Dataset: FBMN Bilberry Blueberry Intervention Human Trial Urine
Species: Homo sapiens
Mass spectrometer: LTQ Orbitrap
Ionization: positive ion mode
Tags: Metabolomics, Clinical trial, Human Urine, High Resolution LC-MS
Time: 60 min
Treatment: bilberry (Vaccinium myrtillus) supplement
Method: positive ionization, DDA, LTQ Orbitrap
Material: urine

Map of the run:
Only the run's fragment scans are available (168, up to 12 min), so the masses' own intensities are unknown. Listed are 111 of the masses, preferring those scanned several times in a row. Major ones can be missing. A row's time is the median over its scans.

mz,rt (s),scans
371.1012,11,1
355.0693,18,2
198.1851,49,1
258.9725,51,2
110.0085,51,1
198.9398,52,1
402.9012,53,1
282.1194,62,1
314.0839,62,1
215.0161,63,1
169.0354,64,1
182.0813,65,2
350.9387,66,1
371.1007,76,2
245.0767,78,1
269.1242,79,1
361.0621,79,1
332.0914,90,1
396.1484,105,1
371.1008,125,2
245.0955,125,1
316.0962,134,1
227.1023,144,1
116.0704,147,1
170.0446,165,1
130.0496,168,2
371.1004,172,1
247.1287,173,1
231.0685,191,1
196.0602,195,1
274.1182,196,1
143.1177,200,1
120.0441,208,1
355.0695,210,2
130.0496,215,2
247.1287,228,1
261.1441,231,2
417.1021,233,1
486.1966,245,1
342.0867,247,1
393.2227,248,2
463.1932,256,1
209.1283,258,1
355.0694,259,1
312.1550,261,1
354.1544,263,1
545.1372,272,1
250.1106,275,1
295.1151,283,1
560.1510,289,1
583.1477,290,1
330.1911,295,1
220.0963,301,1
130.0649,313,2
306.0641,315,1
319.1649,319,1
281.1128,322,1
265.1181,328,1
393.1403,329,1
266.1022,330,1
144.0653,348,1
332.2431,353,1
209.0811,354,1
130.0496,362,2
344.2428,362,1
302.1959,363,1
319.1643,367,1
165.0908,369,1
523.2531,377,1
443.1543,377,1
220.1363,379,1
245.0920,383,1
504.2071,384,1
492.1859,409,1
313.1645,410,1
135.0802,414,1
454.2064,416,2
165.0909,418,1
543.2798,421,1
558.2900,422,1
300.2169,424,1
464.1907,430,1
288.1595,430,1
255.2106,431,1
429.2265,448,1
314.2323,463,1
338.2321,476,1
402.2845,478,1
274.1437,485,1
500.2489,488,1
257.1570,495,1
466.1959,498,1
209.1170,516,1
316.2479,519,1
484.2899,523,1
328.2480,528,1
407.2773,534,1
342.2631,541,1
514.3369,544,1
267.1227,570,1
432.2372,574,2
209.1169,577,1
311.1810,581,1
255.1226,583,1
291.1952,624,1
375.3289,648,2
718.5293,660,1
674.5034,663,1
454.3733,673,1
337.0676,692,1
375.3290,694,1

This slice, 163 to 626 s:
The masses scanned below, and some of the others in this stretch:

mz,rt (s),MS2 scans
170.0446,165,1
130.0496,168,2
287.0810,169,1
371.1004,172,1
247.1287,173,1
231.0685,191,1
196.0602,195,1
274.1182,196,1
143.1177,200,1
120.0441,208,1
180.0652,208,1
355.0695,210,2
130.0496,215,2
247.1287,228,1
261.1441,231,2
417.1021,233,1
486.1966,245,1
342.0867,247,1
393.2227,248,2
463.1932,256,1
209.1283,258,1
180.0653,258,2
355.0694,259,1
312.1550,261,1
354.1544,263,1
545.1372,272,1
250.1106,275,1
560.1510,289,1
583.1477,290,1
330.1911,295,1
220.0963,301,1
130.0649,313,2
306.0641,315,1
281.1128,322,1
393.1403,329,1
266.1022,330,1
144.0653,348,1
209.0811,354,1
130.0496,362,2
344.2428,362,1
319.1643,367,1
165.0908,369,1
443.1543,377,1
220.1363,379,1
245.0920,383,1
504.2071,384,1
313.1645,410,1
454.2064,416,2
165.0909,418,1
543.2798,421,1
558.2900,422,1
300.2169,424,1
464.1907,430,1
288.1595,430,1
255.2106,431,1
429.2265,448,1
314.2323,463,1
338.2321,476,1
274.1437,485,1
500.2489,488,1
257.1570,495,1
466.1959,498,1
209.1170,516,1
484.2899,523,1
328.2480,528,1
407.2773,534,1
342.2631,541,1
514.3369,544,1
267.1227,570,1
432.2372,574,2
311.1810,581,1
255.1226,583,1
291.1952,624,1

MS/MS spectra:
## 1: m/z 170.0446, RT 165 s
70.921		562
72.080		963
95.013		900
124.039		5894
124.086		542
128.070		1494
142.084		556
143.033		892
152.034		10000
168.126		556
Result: Ion C7H8NO4+, likely [M+H]+ of C7H7NO4; structure open. This scan alone may not settle the call.
Candidates for C7H7NO4 [M+H]+, with the chance of each:
  N-(2-furoyl)glycine, O=C(O)CNC(=O)c1ccco1 21%
  3,5-Dihydroxyanthranilic acid, Nc1c(O)cc(O)cc1C(=O)O 10%
  4-hydroxy-5-methyl-6-oxo-1H-pyridine-3-carboxylic acid, Cc1c(O)c(C(=O)O)c[nH]c1=O 4%
  other 65%
Annotated peaks:
  m/z 152.034 C7H6NO3+ loss of H2O
  m/z 124.039 C6H6NO2+ loss of CH2O2
  m/z 95.013 C5H3O2+ loss of C2H5NO2

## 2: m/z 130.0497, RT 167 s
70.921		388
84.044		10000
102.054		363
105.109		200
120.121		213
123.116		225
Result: Composition C5H8NO3+; not identified further.
Annotated peaks:
  m/z 84.044 C4H6NO+ loss of CH2O2

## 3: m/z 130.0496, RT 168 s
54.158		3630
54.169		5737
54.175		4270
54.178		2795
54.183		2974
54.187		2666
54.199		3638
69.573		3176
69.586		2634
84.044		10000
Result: Composition C5H8NO3+; not identified further. This scan alone may not settle the call. Much of the strong signal is not assigned to this ion.

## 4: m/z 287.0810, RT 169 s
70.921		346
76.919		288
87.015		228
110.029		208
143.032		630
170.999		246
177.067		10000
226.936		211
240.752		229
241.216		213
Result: Formula candidates: C9H21O6P2+ 0.09.

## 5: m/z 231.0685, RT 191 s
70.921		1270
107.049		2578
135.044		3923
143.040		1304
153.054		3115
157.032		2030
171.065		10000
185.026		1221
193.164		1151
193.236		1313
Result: Ion formula probably C10H15O4S+.
Annotated peaks:
  m/z 185.026 C8H9O3S+ loss of C2H6O
  m/z 171.065 C8H11O4+ loss of C2H4S
  m/z 157.032 C7H9O2S+ loss of C3H6O2
  m/z 153.054 C8H9O3+ loss of C2H6OS
  m/z 135.044 C8H7O2+
  m/z 107.049 C7H7O+ loss of C3H8O3S

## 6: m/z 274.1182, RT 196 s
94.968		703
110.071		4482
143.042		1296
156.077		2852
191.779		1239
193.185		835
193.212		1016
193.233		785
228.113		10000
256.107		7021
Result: Ion C14H16N3O3+, likely [M+H]+ of C14H15N3O3; structure open. This scan alone may not settle the call.
Annotated peaks:
  m/z 256.107 C14H14N3O2+ loss of H2O
  m/z 228.113 C13H14N3O+ loss of CH2O2
  m/z 156.077 C6H10N3O2+ loss of C8H6O
  m/z 110.071 C5H8N3+ loss of C9H8O3

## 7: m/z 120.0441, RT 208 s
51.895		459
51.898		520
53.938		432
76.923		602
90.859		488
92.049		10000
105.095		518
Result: Ion C7H6NO+, likely [M+H]+ of C7H5NO; structure open. This scan alone may not settle the call.
Candidates, with the chance of each:
  2-Aminobenzoic acid, Nc1ccccc1C(=O)O as [M+H-H2O]+ 18%
  Phenyl isocyanate, O=C=Nc1ccccc1 as [M+H]+ 3%
  4-Hydroxybenzonitrile, N#Cc1ccc(O)cc1 as [M+H]+ 3%
  other 76%
Annotated peaks:
  m/z 92.049 C6H6N+ loss of CO

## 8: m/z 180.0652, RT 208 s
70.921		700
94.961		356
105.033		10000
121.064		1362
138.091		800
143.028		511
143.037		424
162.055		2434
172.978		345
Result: [M+H]+ of C9H9NO3; probably Hippuric acid, O=C(O)CNC(=O)c1ccccc1 or a near isomer. Likely class: Benzene and substituted derivatives.
Candidates for C9H9NO3 [M+H]+, with the chance of each:
  Hippuric acid, O=C(O)CNC(=O)c1ccccc1 45%
  other 55%
Annotated peaks:
  m/z 162.055 C9H8NO2+ loss of H2O
  m/z 121.064 C8H9O+ loss of CHNO2
  m/z 105.033 C7H5O+ loss of C2H5NO2

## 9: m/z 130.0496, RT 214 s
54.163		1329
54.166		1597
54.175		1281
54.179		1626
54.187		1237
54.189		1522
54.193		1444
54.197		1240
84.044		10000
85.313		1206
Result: Ion C5H8NO3+, likely [M+H]+ of C5H7NO3; structure open. Much of the strong signal is not assigned to this ion.

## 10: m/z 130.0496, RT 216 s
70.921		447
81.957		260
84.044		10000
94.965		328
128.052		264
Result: Ion C5H8NO3+, likely [M+H]+ of C5H7NO3; structure open.
Candidates for C5H7NO3 [M+H]+, with the chance of each:
  Pyroglutamic acid, O=C1CCC(C(=O)O)N1 34%
  other 66%
Annotated peaks:
  m/z 84.044 C4H6NO+ loss of CH2O2

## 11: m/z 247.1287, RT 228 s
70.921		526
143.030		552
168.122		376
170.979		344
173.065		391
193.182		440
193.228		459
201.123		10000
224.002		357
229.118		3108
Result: Ion C10H19N2O5+, likely [M+H]+ of C10H18N2O5; structure open. This scan alone may not settle the call.
Annotated peaks:
  m/z 229.118 C10H17N2O4+ loss of H2O
  m/z 201.123 C9H17N2O3+ loss of CH2O2

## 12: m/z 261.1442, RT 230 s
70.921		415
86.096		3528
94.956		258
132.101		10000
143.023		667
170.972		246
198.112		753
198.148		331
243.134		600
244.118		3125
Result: Tentatively 2-[[(4S)-4-amino-4-carboxybutanoyl]amino]hexanoic acid, CCCCC(NC(=O)CCC(N)C(=O)O)C(=O)O or a related isomer (C11H20N2O5, [M+H]+).
Annotated peaks:
  m/z 244.118 C11H18NO5+ loss of NH3
  m/z 198.112 C10H16NO3+ loss of CH5NO2
  m/z 132.101 C6H14NO2+ loss of C5H7NO3
  m/z 86.096 C5H12N+ loss of C6H9NO5

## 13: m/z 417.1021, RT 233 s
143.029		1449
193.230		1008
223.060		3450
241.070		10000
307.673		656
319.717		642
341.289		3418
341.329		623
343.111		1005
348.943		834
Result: Ion formula probably C17H21O12+.
Annotated peaks:
  m/z 241.070 C11H13O6+ loss of C6H8O6
  m/z 223.060 C11H11O5+ loss of C6H10O7

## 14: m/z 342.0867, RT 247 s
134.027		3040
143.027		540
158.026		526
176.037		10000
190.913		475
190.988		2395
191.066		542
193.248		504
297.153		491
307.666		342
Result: Formula candidates: C15H15F3N3OS+ 0.85. If right, neutral C15H14F3N3OS, [M+H]+. If C15H15F3N3OS+: assigned ions: 191.066 C12H9F2+, 190.988 C6H2F3N2S+.

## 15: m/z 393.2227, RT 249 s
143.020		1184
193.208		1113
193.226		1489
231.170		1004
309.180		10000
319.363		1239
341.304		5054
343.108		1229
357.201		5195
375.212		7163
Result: Neutral losses: H2O to 375.212, 2 H2O to 357.201, C6H10O5 to 231.170. Formula candidates: C17H33N2O8+ 0.83. If right, neutral C17H32N2O8, [M+H]+. If C17H33N2O8+: fragments: 375.212 C17H31N2O7+, 357.201 C17H29N2O6+, 309.180 C16H25N2O4+, 231.170 C11H23N2O3+.

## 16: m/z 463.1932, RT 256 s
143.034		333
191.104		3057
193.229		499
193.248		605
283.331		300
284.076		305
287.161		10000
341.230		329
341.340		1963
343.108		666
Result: Ion formula probably C22H32NaO9+.
Annotated peaks:
  m/z 287.161 C16H24NaO3+ loss of C6H8O6
  m/z 191.104 C10H16NaO2+

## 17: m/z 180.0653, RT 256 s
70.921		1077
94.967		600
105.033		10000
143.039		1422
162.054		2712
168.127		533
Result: [M+H]+ of C9H9NO3; probably Hippuric acid, O=C(O)CNC(=O)c1ccccc1 or a near isomer.
Candidates for C9H9NO3 [M+H]+, with the chance of each:
  Hippuric acid, O=C(O)CNC(=O)c1ccccc1 45%
  other 55%
Annotated peaks:
  m/z 162.054 C9H8NO2+ loss of H2O
  m/z 105.033 C7H5O+ loss of C2H5NO2

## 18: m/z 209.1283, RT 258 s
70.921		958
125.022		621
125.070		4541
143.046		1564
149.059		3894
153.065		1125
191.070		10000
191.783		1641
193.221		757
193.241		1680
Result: Ion formula probably C11H17N2O2+. Much of the strong signal is not assigned to this ion.

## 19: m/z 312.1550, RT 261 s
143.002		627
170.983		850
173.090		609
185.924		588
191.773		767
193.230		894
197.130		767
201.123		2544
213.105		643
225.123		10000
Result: Ion formula probably C14H22N3O5+.
Annotated peaks:
  m/z 225.123 C11H17N2O3+ loss of C3H5NO2
  m/z 201.123 C9H17N2O3+ loss of C5H5NO2

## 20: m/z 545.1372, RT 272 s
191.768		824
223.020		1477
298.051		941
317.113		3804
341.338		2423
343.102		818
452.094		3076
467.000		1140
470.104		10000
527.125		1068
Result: Ion C21H29N4O9S2+, likely [M+H]+ of C21H28N4O9S2; structure open. Likely class: Carboxylic acids and derivatives.
Candidates for C21H28N4O9S2 [M+H]+, with the chance of each:
  NC(CSSCC(NC(=O)CCC(NC(=O)Cc1ccccc1)C(=O)O)C(=O)NCC(=O)O)C(=O)O (in silico) 17%
  other 83%
Annotated peaks:
  m/z 527.125 C21H27N4O8S2+ loss of H2O
  m/z 470.104 C19H24N3O7S2+ loss of C2H5NO2
  m/z 452.094 C19H22N3O6S2+ loss of C2H7NO3

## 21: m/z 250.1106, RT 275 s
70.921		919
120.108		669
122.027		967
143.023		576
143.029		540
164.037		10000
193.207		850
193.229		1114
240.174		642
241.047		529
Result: Ion C10H20NO4S+, likely [M+H]+ of C10H19NO4S; structure open.
Annotated peaks:
  m/z 164.037 C5H10NO3S+ loss of C5H10O
  m/z 122.027 C3H8NO2S+ loss of C7H12O2

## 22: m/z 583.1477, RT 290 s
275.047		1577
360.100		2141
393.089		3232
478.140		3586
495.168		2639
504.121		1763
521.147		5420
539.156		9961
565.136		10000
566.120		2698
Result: Neutral losses: NH3 to 566.120, H2O to 565.136. Formula candidates: C29H28ClN2O9+ 0.10.

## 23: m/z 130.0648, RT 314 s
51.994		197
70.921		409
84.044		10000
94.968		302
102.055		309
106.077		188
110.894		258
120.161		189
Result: Ion formula probably C9H8N+. May be an in-source fragment. Much of the strong signal is not assigned to this ion.

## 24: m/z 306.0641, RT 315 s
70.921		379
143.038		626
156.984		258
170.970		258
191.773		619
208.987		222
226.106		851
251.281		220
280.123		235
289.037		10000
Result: Neutral losses: NH3 to 289.037. Formula candidates: C11H14ClFN3O4+ 0.20.

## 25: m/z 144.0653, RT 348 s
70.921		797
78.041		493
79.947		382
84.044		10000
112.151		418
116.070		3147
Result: Tentatively Methyl L-pyroglutamate, COC(=O)C1CCC(O)=N1 (C6H9NO3, [M+H]+).
Candidates, with the chance of each:
  Methyl L-pyroglutamate, COC(=O)C1CCC(O)=N1 as [M+H]+ 57%
  Glutamic acid gamma methyl ester, COC(=O)CCC(N)C(=O)O as [M+H-H2O]+ 4%
  other 39%
Annotated peaks:
  m/z 116.070 C5H10NO2+ loss of CO
  m/z 84.044 C4H6NO+ loss of C2H4O2

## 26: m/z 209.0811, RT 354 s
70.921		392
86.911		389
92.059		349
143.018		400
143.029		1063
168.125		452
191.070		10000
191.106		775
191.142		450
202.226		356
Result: Ion C11H13O4+, likely [M+H]+ of C11H12O4; structure open.
Candidates for C11H12O4 [M+H]+, with the chance of each:
  3,4-Dimethoxycinnamic acid, COc1ccc(C=CC(=O)O)cc1OC 34%
  other 66%
Annotated peaks:
  m/z 191.070 C11H11O3+ loss of H2O

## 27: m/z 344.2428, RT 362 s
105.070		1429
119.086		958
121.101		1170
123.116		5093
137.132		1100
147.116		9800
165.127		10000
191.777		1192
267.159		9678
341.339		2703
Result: Ion formula probably C18H34NO5+.
Annotated peaks:
  m/z 267.159 C15H23O4+
  m/z 165.127 C11H17O+ loss of C7H17NO4
  m/z 147.116 C11H15+
  m/z 137.132 C10H17+
  m/z 123.116 C9H15+
  m/z 121.101 C9H13+
  m/z 119.086 C9H11+
  m/z 105.070 C8H9+

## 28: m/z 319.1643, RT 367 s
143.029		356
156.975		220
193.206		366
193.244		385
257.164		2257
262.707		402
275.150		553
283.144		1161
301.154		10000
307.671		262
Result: Ion formula probably C17H23N2O4+.
Candidates for C17H22N2O4 [M+H]+, with the chance of each:
  CCc1c(Cc2[nH]c(C(=O)O)c(C)c2CC)[nH]c(C(=O)O)c1C 15%
  Cc1[nH]c(C(=O)O)c(C)c1CCCc1c(C)[nH]c(C(=O)O)c1C 4%
  other 81%
Annotated peaks:
  m/z 301.154 C17H21N2O3+ loss of H2O
  m/z 283.144 C17H19N2O2+ loss of 2 H2O
  m/z 257.164 C16H21N2O+ loss of CH2O3

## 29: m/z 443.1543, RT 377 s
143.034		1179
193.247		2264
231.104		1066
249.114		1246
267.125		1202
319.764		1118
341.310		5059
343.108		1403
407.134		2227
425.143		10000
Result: Ion formula probably C20H27O11+. Another ion of the same compound would help confirm this.

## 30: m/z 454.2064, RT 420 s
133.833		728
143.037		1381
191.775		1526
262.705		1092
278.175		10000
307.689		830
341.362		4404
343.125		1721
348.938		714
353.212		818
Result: Ion formula probably C22H32NO9+.
Annotated peaks:
  m/z 343.125 C15H21NO8+•
  m/z 278.175 C16H24NO3+ loss of C6H8O6

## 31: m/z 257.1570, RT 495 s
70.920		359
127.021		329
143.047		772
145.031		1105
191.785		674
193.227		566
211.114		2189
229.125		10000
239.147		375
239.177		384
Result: Ion formula probably C14H25O2S+. Another ion of the same compound would help confirm this.
Annotated peaks:
  m/z 229.125 C12H21O2S+ loss of C2H4
  m/z 211.114 C12H19OS+ loss of C2H6O
  m/z 145.031 C6H9O2S+ loss of C8H16

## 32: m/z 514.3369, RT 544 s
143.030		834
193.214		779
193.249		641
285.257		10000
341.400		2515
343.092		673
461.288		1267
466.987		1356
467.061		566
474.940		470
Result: Ion C27H48NO8+, likely [M+NH4]+ of C27H44O8; structure open. Likely class: Steroids and steroid derivatives.
Candidates for C27H44O8 [M+NH4]+, with the chance of each:
  Pregnanediol glucuronide, CC(O)C1CCC2C3CCC4CC(OC5OC(C(=O)O)C(O)C(O)C5O)CCC4(C)C3CCC12C 38%
  CC1CC2CC(OC3OC(C(=O)O)C(O)C(O)C3O)CCC2(C)C2CCC3(C)C(CCC3(C)O)C12 13%
  CC(O)C1CCC2C3CCC4CC(OC5C(O)OC(C(=O)O)C(O)C5O)CCC4(C)C3CCC12C 3%
  other 46%
Annotated peaks:
  m/z 461.288 C27H41O6+ loss of 2 H2O + NH3
  m/z 285.257 C21H33+

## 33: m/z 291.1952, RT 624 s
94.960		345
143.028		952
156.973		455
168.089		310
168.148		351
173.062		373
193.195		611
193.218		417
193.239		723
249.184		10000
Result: Ion C18H27O3+, likely [M+H]+ of C18H26O3; structure open.
Candidates for C18H26O3 [M+H]+, with the chance of each:
  Inocoterone acetate, CCC1=C2CCC3(C)C(OC(C)=O)CCC3C2CCC1=O 28%
  COc1cc(C)c(OC(C)=O)c2c1C(C)CCC2C(C)C 4%
  C=C1CC(C)(C(C)(C)C)C(=O)C2C1C(C(C)=O)C2C(C)=O 4%
  other 64%
Annotated peaks:
  m/z 249.184 C16H25O2+ loss of C2H2O
  m/z 193.195 C14H25+ loss of C4H2O3

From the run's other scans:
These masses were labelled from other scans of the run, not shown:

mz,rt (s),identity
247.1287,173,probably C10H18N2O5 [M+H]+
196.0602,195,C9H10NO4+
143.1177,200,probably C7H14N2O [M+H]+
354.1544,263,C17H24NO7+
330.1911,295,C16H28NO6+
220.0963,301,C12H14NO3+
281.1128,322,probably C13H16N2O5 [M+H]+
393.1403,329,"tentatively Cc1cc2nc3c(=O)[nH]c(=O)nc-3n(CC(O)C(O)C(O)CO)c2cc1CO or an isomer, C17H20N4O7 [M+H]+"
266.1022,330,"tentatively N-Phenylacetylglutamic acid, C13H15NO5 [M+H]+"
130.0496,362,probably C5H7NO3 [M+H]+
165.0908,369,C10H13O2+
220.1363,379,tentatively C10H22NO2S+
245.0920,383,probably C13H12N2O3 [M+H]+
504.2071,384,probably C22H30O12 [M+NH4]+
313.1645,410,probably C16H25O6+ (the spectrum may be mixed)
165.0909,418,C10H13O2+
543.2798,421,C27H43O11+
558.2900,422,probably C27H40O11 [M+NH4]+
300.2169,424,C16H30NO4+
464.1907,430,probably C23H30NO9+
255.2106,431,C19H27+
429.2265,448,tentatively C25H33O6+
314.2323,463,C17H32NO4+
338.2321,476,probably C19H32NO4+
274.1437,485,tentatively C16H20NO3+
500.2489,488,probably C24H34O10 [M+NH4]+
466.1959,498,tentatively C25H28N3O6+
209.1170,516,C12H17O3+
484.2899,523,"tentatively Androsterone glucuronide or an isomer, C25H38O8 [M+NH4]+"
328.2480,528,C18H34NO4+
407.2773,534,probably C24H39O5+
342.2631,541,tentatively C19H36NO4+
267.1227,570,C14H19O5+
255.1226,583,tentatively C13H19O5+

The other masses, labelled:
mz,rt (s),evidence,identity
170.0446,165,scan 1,probably C7H7NO4 [M+H]+
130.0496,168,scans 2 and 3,C5H8NO3+
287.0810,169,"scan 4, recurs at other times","unknown (perhaps background, or a peak's tail)"
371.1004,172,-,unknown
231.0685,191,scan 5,tentatively C10H15O4S+
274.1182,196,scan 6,probably C14H15N3O3 [M+H]+
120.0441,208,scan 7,probably C7H5NO [M+H]+
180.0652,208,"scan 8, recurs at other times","likely Hippuric acid or an isomer, C9H9NO3 [M+H]+ (perhaps background, or a peak's tail)"
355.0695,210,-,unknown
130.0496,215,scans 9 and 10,probably C5H7NO3 [M+H]+ (the spectrum may be mixed)
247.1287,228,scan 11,probably C10H18N2O5 [M+H]+
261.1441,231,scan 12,"tentatively 2-[[(4S)-4-amino-4-carboxybutanoyl]amino]hexanoic acid or an isomer, C11H20N2O5 [M+H]+"
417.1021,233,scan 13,tentatively C17H21O12+
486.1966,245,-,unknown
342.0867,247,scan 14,unknown
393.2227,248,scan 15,unknown
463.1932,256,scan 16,tentatively C22H32NaO9+
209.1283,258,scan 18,tentatively C11H17N2O2+ (the spectrum may be mixed)
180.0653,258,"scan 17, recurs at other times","likely Hippuric acid or an isomer, C9H9NO3 [M+H]+ (perhaps background, or a peak's tail)"
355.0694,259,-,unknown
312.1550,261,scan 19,tentatively C14H22N3O5+
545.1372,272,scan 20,probably C21H28N4O9S2 [M+H]+
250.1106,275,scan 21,probably C10H19NO4S [M+H]+
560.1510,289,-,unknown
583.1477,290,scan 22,unknown
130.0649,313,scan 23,tentatively C9H8N+ (the spectrum may be mixed)
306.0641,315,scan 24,unknown
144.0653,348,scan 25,"tentatively Methyl L-pyroglutamate, C6H9NO3 [M+H]+"
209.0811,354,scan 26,probably C11H12O4 [M+H]+
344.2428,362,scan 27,tentatively C18H34NO5+
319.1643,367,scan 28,tentatively C17H23N2O4+
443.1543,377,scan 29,tentatively C20H27O11+
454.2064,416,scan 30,tentatively C22H32NO9+
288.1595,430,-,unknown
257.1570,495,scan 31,tentatively C14H25O2S+
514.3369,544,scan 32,probably C27H44O8 [M+NH4]+
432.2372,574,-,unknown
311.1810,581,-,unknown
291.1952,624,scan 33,probably C18H26O3 [M+H]+